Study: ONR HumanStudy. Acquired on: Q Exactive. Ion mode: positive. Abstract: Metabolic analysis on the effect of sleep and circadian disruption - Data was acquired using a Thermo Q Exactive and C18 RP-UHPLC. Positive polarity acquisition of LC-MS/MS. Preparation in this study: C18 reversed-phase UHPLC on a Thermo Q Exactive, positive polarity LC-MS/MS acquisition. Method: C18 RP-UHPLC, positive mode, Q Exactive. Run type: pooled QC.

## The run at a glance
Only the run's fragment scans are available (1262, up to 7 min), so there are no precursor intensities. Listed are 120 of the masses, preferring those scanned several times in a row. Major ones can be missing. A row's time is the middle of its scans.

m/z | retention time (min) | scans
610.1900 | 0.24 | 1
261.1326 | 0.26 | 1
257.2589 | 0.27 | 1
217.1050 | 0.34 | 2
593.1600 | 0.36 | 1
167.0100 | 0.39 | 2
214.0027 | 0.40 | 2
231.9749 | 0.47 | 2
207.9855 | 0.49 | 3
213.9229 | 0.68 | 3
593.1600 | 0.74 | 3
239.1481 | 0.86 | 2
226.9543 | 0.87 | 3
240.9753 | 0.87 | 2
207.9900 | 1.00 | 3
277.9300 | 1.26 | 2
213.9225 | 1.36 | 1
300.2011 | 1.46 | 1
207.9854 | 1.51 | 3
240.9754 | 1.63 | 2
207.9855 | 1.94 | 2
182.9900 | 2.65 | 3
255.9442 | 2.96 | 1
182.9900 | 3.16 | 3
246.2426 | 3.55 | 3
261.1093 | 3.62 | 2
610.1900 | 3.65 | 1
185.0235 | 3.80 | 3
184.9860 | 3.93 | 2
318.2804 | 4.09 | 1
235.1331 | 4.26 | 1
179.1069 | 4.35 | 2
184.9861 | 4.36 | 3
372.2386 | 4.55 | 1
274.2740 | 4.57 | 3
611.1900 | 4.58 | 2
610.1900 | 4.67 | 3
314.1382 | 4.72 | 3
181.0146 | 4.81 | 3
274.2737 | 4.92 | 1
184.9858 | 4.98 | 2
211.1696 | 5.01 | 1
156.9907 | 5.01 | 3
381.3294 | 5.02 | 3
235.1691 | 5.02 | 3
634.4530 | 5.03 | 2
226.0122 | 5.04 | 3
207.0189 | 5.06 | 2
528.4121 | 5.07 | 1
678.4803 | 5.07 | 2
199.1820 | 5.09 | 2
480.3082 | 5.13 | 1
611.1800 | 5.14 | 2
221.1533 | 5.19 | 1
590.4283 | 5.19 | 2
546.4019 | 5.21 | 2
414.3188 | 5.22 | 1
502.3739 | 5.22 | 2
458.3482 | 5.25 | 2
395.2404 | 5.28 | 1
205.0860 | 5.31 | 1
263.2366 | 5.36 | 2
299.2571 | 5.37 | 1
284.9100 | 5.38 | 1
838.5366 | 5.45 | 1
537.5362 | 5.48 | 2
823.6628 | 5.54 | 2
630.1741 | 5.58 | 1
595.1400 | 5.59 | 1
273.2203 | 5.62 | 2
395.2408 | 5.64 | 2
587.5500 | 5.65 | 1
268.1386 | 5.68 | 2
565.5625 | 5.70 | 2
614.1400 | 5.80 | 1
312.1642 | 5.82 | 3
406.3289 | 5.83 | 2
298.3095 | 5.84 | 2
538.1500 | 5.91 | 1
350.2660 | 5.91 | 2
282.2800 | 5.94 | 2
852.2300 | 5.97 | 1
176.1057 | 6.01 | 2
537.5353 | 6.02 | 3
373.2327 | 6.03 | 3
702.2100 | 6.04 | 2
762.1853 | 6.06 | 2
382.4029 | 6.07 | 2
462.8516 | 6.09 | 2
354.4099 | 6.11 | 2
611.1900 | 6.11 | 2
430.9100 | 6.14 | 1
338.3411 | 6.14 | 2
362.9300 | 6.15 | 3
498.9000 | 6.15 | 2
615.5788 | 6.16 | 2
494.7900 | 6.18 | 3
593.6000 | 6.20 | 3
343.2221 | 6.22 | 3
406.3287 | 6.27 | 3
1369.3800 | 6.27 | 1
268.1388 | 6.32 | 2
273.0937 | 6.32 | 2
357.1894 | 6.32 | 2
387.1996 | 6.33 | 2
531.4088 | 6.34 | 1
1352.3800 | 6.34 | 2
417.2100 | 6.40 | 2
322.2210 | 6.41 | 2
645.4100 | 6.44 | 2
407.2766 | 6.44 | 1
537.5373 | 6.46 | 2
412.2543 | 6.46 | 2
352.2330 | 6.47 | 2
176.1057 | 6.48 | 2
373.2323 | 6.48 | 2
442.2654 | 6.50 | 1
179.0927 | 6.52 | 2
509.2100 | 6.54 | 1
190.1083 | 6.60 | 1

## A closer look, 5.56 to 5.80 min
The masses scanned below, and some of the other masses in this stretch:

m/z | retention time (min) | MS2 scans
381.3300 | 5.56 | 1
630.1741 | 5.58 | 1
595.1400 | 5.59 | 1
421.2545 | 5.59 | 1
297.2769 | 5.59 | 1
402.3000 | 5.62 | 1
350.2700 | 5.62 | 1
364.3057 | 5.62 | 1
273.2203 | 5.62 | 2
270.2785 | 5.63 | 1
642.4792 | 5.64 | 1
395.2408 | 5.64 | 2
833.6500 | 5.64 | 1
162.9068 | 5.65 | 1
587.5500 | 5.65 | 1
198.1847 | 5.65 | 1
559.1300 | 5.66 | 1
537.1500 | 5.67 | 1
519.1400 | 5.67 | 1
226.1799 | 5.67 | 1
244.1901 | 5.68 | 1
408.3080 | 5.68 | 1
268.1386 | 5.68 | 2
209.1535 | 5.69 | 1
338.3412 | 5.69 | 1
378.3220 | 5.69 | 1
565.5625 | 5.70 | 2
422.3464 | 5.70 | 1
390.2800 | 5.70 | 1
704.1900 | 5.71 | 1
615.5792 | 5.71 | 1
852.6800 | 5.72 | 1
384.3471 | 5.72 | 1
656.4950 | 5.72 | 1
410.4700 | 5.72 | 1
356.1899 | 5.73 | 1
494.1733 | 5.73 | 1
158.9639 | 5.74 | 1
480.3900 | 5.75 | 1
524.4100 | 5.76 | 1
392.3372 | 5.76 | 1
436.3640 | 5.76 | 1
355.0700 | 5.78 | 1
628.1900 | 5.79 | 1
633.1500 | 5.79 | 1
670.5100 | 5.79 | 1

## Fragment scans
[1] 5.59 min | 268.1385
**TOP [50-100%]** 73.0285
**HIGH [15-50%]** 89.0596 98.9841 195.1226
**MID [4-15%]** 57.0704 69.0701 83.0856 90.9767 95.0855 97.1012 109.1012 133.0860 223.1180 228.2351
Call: Best ion formula, uncertain: C10H22NO7+. (p = 0.59).
Peak formulas, by exact mass:
m/z 223.1180 C9H19O6+ (CH3NO lost)
m/z 195.1226 C8H19O5+ (C2H3NO2 lost)
m/z 133.0860 C6H13O3+ (C4H9NO4 lost)
m/z 109.1012 C8H13+
m/z 97.1012 C7H13+ (C3H9NO7 lost)
m/z 95.0855 C7H11+
m/z 89.0596 C4H9O2+ (C6H13NO5 lost)
m/z 83.0856 C6H11+ (C4H11NO7 lost)
m/z 73.0285 C3H5O2+ (C7H17NO5 lost)
m/z 69.0701 C5H9+ (C5H13NO7 lost)
m/z 57.0704 C4H9+
Structure candidates for C10H18O7 [M+NH4]+, most likely first:
11% 2-[2-[2-(2-formyloxyethoxy)ethoxy]ethoxy]ethyl formate, O=COCCOCCOCCOCCOC=O
89% not listed

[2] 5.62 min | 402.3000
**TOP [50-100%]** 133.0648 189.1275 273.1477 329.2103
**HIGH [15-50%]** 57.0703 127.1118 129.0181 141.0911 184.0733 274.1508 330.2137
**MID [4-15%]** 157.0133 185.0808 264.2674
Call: No confident match or formula.

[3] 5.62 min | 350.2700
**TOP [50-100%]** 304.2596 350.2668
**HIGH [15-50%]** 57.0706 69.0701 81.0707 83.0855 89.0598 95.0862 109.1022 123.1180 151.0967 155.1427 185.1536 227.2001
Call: Unassigned.

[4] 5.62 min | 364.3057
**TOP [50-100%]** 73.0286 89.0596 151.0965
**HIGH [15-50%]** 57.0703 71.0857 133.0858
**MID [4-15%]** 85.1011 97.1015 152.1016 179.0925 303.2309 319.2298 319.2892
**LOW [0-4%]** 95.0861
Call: Likely 2-[2-(2-dodecoxyethoxy)ethoxy]ethyl formate, CCCCCCCCCCCCOCCOCCOCCOC=O or a close isomer (C19H38O5, [M+NH4]+). (p = 0.70). Likely class: Carboxylic acids and derivatives.
Peak formulas, by exact mass:
m/z 179.0925 C7H15O5+ (C12H27N lost)
m/z 151.0965 C6H15O4+
m/z 97.1015 C7H13+
m/z 85.1011 C6H13+
m/z 73.0286 C3H5O2+
m/z 71.0857 C5H11+
m/z 57.0703 C4H9+

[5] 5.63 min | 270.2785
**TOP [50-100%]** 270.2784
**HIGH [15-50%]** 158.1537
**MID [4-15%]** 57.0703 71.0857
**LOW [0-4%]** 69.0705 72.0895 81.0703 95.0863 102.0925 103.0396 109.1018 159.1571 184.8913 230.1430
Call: C17H36NO+; most likely C17H35NO as [M+H]+. No structure assigned. (p = 0.94).
Peak formulas, by exact mass:
m/z 270.2784 C17H36NO+ (precursor)
m/z 158.1537 C9H20NO+ (C8H16 lost)
m/z 109.1018 C8H13+
m/z 102.0925 C5H12NO+ (C12H24 lost)
m/z 95.0863 C7H11+
m/z 71.0857 C5H11+ (C12H25NO lost)
m/z 57.0703 C4H9+
Structure candidates for C17H35NO [M+H]+, most likely first:
28% N,N-bis(2-ethylhexyl)formamide, CCCCC(CC)CN(C=O)CC(CC)CCCC
6% N,N-dioctylformamide, CCCCCCCCN(C=O)CCCCCCCC
4% N-octylnonanamide, CCCCCCCCNC(=O)CCCCCCCC
62% not listed

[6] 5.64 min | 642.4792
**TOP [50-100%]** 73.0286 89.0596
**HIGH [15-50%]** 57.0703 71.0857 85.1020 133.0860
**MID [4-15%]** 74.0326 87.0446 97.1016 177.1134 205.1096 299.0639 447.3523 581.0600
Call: C32H68NO11+; most likely C32H64O11 as [M+NH4]+. No structure assigned. (p = 0.97).
Peak formulas, by exact mass:
m/z 177.1134 C8H17O4+
m/z 133.0860 C6H13O3+
m/z 97.1016 C7H13+
m/z 89.0596 C4H9O2+
m/z 87.0446 C4H7O2+
m/z 85.1020 C6H13+
m/z 73.0286 C3H5O2+
m/z 71.0857 C5H11+
m/z 57.0703 C4H9+
Structure candidates for C32H64O11 [M+NH4]+, most likely first:
15% CCCCCCCCCCCCCOCCOCCOCCOCCOCCOCCOCCOCCOCCOC=O (in silico)
5% CCCCCCCCCCCCCOCCOCCOCCOCCOCCOCCOCCOCCOCCC(=O)O
80% not listed

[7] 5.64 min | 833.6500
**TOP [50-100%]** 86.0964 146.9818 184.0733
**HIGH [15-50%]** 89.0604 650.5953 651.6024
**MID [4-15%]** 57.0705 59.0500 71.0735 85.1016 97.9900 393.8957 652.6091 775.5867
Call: Best ion formula, uncertain: C47H91N2NaO6P+. (p = 0.69).
Peak formulas, by exact mass:
m/z 146.9818 C2H5NaO4P+
m/z 86.0964 C5H12N+
m/z 85.1016 C6H13+
m/z 59.0500 C3H7O+
m/z 57.0705 C4H9+

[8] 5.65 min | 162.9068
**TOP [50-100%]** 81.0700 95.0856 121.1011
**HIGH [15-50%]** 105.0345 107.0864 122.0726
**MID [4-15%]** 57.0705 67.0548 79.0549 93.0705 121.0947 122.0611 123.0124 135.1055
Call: Not annotated.

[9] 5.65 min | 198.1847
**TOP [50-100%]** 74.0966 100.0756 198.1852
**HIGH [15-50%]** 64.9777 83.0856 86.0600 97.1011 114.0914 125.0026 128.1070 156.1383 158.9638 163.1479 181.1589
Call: Composition C12H24NO+; not identified further. (p = 1.00).
Peak formulas, by exact mass:
m/z 198.1852 C12H24NO+ (precursor)
m/z 181.1589 C12H21O+ (NH3 lost)
m/z 163.1479 C12H19+ (H2O + NH3 lost)
m/z 156.1383 C9H18NO+ (C3H6 lost)
m/z 128.1070 C7H14NO+ (C5H10 lost)
m/z 114.0914 C6H12NO+ (C6H12 lost)
m/z 100.0756 C5H10NO+ (C7H14 lost)
m/z 97.1011 C7H13+ (C5H11NO lost)
m/z 86.0600 C4H8NO+ (C8H16 lost)
m/z 83.0856 C6H11+ (C6H13NO lost)
m/z 74.0966 C4H12N+ (C8H12O lost)

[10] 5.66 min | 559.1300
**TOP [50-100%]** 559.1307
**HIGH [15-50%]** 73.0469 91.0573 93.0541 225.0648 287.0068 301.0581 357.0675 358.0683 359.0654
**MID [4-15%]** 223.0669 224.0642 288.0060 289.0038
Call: No confident match or formula.

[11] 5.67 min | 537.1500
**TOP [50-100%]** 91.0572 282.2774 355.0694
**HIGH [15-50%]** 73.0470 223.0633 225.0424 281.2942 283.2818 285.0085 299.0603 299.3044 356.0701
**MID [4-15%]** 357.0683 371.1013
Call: Reads as siloxane background ion. (p = 0.95)

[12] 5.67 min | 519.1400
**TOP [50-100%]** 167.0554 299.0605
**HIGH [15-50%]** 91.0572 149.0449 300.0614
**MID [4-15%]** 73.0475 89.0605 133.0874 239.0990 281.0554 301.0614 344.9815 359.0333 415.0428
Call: Reads as siloxane background ion. (p = 0.95)

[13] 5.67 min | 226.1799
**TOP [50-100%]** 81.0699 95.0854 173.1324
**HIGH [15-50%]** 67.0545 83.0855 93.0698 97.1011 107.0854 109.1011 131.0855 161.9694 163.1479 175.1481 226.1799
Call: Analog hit: Brassylic acid | O=C(O)CCCCCCCCCCCC(=O)O | [M+H-H2O]+ | delta -0.9840 | +HN -O. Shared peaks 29, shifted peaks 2. Ion formula C13H24NO2+. The scaffold is a hypothesis.
Peak formulas, by exact mass:
m/z 226.1799 C13H24NO2+ (precursor)
m/z 173.1324 C13H17+ (2 H2O + NH3 lost)
m/z 163.1479 C12H19+ (CH5NO2 lost)
m/z 131.0855 C10H11+
m/z 109.1011 C8H13+ (C5H11NO2 lost)
m/z 107.0854 C8H11+ (C5H13NO2 lost)
m/z 97.1011 C7H13+ (C6H11NO2 lost)
m/z 95.0854 C7H11+ (C6H13NO2 lost)
m/z 93.0698 C7H9+ (C6H15NO2 lost)
m/z 83.0855 C6H11+ (C7H13NO2 lost)
m/z 81.0699 C6H9+ (C7H15NO2 lost)

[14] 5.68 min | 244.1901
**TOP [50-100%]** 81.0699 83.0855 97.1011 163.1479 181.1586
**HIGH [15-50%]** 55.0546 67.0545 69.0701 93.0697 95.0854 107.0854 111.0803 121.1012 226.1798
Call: Level 3: related to the [M+H]+ ion of Brassylic acid, O=C(O)CCCCCCCCCCCC(=O)O, with +HN -O (-0.9840 Da). (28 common, 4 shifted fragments) That gives C13H25NO3 ([M+H]+). Likely change: O replaced by NH (such as acid to amide). The link is tentative.
Peak formulas, by exact mass:
m/z 226.1798 C13H24NO2+ (H2O lost)
m/z 181.1586 C12H21O+ (CH5NO2 lost)
m/z 163.1479 C12H19+
m/z 121.1012 C9H13+
m/z 111.0803 C7H11O+ (C6H15NO2 lost)
m/z 107.0854 C8H11+
m/z 97.1011 C7H13+ (C6H13NO3 lost)
m/z 95.0854 C7H11+ (C6H15NO3 lost)
m/z 93.0697 C7H9+
m/z 83.0855 C6H11+ (C7H15NO3 lost)
m/z 81.0699 C6H9+ (C7H17NO3 lost)
m/z 69.0701 C5H9+ (C8H17NO3 lost)
m/z 67.0545 C5H7+ (C8H19NO3 lost)
m/z 55.0546 C4H7+ (C9H19NO3 lost)

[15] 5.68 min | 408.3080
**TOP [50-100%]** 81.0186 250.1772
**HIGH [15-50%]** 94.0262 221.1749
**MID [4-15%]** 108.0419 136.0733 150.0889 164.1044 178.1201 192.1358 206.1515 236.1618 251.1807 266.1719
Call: No annotation.

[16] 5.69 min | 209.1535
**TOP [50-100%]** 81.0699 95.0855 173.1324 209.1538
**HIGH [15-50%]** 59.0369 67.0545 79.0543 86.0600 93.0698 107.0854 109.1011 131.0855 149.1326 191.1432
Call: Composition C13H21O2+; not identified further. (p = 1.00).
Peak formulas, by exact mass:
m/z 209.1538 C13H21O2+ (precursor)
m/z 191.1432 C13H19O+ (H2O lost)
m/z 173.1324 C13H17+ (2 H2O lost)
m/z 149.1326 C11H17+ (C2H4O2 lost)
m/z 131.0855 C10H11+
m/z 109.1011 C8H13+ (C5H8O2 lost)
m/z 107.0854 C8H11+ (C5H10O2 lost)
m/z 95.0855 C7H11+ (C6H10O2 lost)
m/z 93.0698 C7H9+ (C6H12O2 lost)
m/z 81.0699 C6H9+ (C7H12O2 lost)
m/z 79.0543 C6H7+ (C7H14O2 lost)
m/z 67.0545 C5H7+ (C8H14O2 lost)

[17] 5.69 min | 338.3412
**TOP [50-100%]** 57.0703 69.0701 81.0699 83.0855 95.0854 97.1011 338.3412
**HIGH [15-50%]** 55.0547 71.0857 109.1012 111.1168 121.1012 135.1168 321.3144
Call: Composition C22H44NO+; not identified further. (p = 1.00). Likely class: Fatty Acyls.
Peak formulas, by exact mass:
m/z 338.3412 C22H44NO+ (precursor)
m/z 321.3144 C22H41O+ (NH3 lost)
m/z 135.1168 C10H15+
m/z 121.1012 C9H13+
m/z 111.1168 C8H15+
m/z 109.1012 C8H13+
m/z 97.1011 C7H13+
m/z 95.0854 C7H11+
m/z 83.0855 C6H11+
m/z 81.0699 C6H9+
m/z 71.0857 C5H11+
m/z 69.0701 C5H9+
m/z 57.0703 C4H9+
m/z 55.0547 C4H7+

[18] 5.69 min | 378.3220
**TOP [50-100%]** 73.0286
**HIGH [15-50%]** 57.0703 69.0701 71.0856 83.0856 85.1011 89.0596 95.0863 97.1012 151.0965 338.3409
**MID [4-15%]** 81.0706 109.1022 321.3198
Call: C20H44NO5+; most likely C20H40O5 as [M+NH4]+. No structure assigned. (p = 0.88).
Peak formulas, by exact mass:
m/z 151.0965 C6H15O4+
m/z 109.1022 C8H13+
m/z 97.1012 C7H13+
m/z 95.0863 C7H11+
m/z 85.1011 C6H13+
m/z 83.0856 C6H11+
m/z 81.0706 C6H9+
m/z 73.0286 C3H5O2+
m/z 71.0856 C5H11+
m/z 69.0701 C5H9+
m/z 57.0703 C4H9+
Structure candidates for C20H40O5 [M+NH4]+, most likely first:
17% CCCCCCCCCCCCCOCCOCCOCCOC=O (in silico)
83% not listed

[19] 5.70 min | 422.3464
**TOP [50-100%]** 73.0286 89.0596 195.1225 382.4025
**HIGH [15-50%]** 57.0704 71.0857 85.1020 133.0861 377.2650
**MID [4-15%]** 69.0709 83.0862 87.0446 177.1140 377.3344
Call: Unknown.

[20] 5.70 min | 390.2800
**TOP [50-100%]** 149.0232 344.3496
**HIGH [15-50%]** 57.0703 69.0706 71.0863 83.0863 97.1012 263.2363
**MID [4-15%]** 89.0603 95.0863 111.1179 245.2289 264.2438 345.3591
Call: Not annotated.

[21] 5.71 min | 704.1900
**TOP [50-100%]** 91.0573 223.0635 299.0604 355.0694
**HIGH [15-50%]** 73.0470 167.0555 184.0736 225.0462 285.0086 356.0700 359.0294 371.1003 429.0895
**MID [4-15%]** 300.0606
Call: Reads as siloxane background ion. (p = 0.95)

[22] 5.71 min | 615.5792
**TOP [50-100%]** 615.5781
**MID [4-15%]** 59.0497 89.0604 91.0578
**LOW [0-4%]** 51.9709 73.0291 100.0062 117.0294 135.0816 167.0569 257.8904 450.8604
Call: Unknown.

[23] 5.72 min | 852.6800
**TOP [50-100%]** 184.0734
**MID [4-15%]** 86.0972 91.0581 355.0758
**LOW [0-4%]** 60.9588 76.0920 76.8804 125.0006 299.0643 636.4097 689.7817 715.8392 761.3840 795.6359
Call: ether phosphatidylcholine; PC O-42:4; C50H94NO7P; [M+H]+.
Peak formulas, by exact mass:
m/z 184.0734 C5H15NO4P+
m/z 86.0972 C5H12N+

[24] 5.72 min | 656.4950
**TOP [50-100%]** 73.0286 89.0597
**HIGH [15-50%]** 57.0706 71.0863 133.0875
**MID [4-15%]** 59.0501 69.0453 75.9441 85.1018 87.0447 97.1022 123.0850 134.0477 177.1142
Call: Composition C33H70NO11+; not identified further. (p = 0.97).
Peak formulas, by exact mass:
m/z 97.1022 C7H13+
m/z 89.0597 C4H9O2+
m/z 87.0447 C4H7O2+
m/z 85.1018 C6H13+
m/z 73.0286 C3H5O2+
m/z 71.0863 C5H11+
m/z 59.0501 C3H7O+
m/z 57.0706 C4H9+

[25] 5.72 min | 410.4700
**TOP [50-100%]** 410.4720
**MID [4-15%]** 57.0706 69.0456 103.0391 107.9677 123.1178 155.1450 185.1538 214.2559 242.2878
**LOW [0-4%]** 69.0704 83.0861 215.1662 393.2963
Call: Unassigned.

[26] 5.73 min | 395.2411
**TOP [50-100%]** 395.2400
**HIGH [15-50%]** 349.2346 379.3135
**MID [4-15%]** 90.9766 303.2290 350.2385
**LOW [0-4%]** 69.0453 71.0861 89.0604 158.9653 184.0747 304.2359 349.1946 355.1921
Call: Best ion formula, uncertain: C20H36NaO6+. (p = 0.73).
Peak formulas, by exact mass:
m/z 395.2400 C20H36NaO6+ (precursor)
m/z 349.2346 C19H34NaO4+ (CH2O2 lost)
m/z 89.0604 C4H9O2+
m/z 71.0861 C5H11+

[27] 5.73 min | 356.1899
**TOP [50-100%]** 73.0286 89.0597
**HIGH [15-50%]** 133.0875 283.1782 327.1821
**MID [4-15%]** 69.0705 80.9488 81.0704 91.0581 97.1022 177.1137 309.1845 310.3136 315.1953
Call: Ranked ion formulas (unconfirmed): C18H30NO4S+, score 0.49.

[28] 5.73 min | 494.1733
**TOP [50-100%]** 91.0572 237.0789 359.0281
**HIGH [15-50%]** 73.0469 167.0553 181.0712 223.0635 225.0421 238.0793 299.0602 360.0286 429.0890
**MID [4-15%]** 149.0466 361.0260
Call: Reads as siloxane background ion. (p = 0.95)

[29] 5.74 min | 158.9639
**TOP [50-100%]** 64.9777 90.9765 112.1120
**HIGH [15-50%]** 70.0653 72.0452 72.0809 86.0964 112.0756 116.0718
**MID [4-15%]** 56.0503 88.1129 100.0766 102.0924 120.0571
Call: Not annotated.

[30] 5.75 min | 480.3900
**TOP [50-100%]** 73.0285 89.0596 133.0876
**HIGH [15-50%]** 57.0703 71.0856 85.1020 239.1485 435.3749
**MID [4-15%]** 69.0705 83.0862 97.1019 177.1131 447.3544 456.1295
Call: Composition C25H54NO7+; not identified further. (p = 0.96). Likely class: Carboxylic acids and derivatives.
Peak formulas, by exact mass:
m/z 239.1485 C10H23O6+
m/z 97.1019 C7H13+
m/z 85.1020 C6H13+
m/z 83.0862 C6H11+
m/z 73.0285 C3H5O2+
m/z 71.0856 C5H11+
m/z 69.0705 C5H9+
m/z 57.0703 C4H9+

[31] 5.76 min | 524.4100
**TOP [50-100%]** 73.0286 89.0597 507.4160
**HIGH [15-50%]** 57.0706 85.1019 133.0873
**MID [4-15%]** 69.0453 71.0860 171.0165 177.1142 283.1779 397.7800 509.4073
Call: Composition C27H58NO8+; not identified further. (p = 0.99). Likely class: Carboxylic acids and derivatives.
Peak formulas, by exact mass:
m/z 85.1019 C6H13+
m/z 73.0286 C3H5O2+
m/z 71.0860 C5H11+
m/z 57.0706 C4H9+

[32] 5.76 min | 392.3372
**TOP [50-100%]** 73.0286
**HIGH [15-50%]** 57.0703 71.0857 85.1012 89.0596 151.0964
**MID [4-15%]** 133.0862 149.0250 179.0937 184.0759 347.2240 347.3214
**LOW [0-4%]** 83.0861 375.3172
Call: C21H46NO5+; most likely C21H42O5 as [M+NH4]+. No structure assigned. (p = 0.76).
Peak formulas, by exact mass:
m/z 151.0964 C6H15O4+
m/z 85.1012 C6H13+
m/z 73.0286 C3H5O2+
m/z 71.0857 C5H11+
m/z 57.0703 C4H9+
Structure candidates for C21H42O5 [M+NH4]+, most likely first:
19% CCCCCCCCCCCCCCOCCOCCOCCOC=O (in silico)
81% not listed

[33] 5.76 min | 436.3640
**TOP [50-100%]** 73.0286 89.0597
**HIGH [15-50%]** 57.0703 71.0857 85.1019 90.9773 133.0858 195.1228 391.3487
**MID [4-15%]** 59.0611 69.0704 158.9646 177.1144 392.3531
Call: C23H50NO6+; most likely C23H46O6 as [M+NH4]+. No structure assigned. (p = 0.89). Likely class: Carboxylic acids and derivatives.
Peak formulas, by exact mass:
m/z 195.1228 C8H19O5+
m/z 85.1019 C6H13+
m/z 73.0286 C3H5O2+
m/z 71.0857 C5H11+
m/z 69.0704 C5H9+
m/z 57.0703 C4H9+
Structure candidates for C23H46O6 [M+NH4]+, most likely first:
21% CCCCCCCCCCCCCCOCCOCCOCCOCCOC=O (in silico)
79% not listed

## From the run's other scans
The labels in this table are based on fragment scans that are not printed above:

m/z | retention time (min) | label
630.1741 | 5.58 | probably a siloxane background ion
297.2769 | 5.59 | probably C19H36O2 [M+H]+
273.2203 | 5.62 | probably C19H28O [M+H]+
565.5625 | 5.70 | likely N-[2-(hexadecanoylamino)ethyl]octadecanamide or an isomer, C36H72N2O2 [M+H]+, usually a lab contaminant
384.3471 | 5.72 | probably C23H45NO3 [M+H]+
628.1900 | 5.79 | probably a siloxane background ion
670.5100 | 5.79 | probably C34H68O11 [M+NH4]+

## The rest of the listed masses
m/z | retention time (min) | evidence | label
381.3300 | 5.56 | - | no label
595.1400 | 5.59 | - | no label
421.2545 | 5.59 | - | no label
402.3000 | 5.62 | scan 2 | no label
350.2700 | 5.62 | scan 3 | no label
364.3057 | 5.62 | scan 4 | likely 2-[2-(2-dodecoxyethoxy)ethoxy]ethyl formate or an isomer, C19H38O5 [M+NH4]+, usually a lab contaminant
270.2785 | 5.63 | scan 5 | probably C17H35NO [M+H]+
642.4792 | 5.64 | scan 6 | probably C32H64O11 [M+NH4]+
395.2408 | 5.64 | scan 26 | tentatively C20H36NaO6+
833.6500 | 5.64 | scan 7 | tentatively C47H91N2NaO6P+
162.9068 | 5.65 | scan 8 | no label
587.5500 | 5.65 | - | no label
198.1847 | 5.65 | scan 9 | C12H24NO+
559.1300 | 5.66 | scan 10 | no label
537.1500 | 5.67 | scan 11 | probably a siloxane background ion
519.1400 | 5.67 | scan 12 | probably a siloxane background ion
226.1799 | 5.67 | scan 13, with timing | probably [M+H-H2O]+ of the molecule that gives 244.1901 (C13H25NO3)
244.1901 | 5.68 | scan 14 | probably C13H25NO3 [M+H]+
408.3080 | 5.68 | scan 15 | no label
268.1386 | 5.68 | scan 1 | tentatively C10H22NO7+
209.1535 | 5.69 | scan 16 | C13H21O2+
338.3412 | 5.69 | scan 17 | C22H44NO+
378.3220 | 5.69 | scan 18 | probably C20H40O5 [M+NH4]+
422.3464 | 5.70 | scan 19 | no label
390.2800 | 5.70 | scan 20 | no label
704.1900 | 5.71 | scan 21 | probably a siloxane background ion
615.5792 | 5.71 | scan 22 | no label
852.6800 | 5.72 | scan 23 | PC O-42:4, C50H94NO7P [M+H]+
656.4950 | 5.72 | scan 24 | C33H70NO11+
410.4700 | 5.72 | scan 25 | no label
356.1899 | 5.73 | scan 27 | no label
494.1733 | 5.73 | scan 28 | probably a siloxane background ion
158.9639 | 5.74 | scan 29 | no label
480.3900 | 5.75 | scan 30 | C25H54NO7+
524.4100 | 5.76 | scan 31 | C27H58NO8+
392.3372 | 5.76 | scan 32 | probably C21H42O5 [M+NH4]+
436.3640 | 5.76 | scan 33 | probably C23H46O6 [M+NH4]+
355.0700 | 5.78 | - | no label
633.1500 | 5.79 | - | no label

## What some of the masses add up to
- At 5.68 min, 2 masses probably come from one molecule, C13H25NO3: 244.1901 [M+H]+ and 226.1799 [M+H-H2O]+.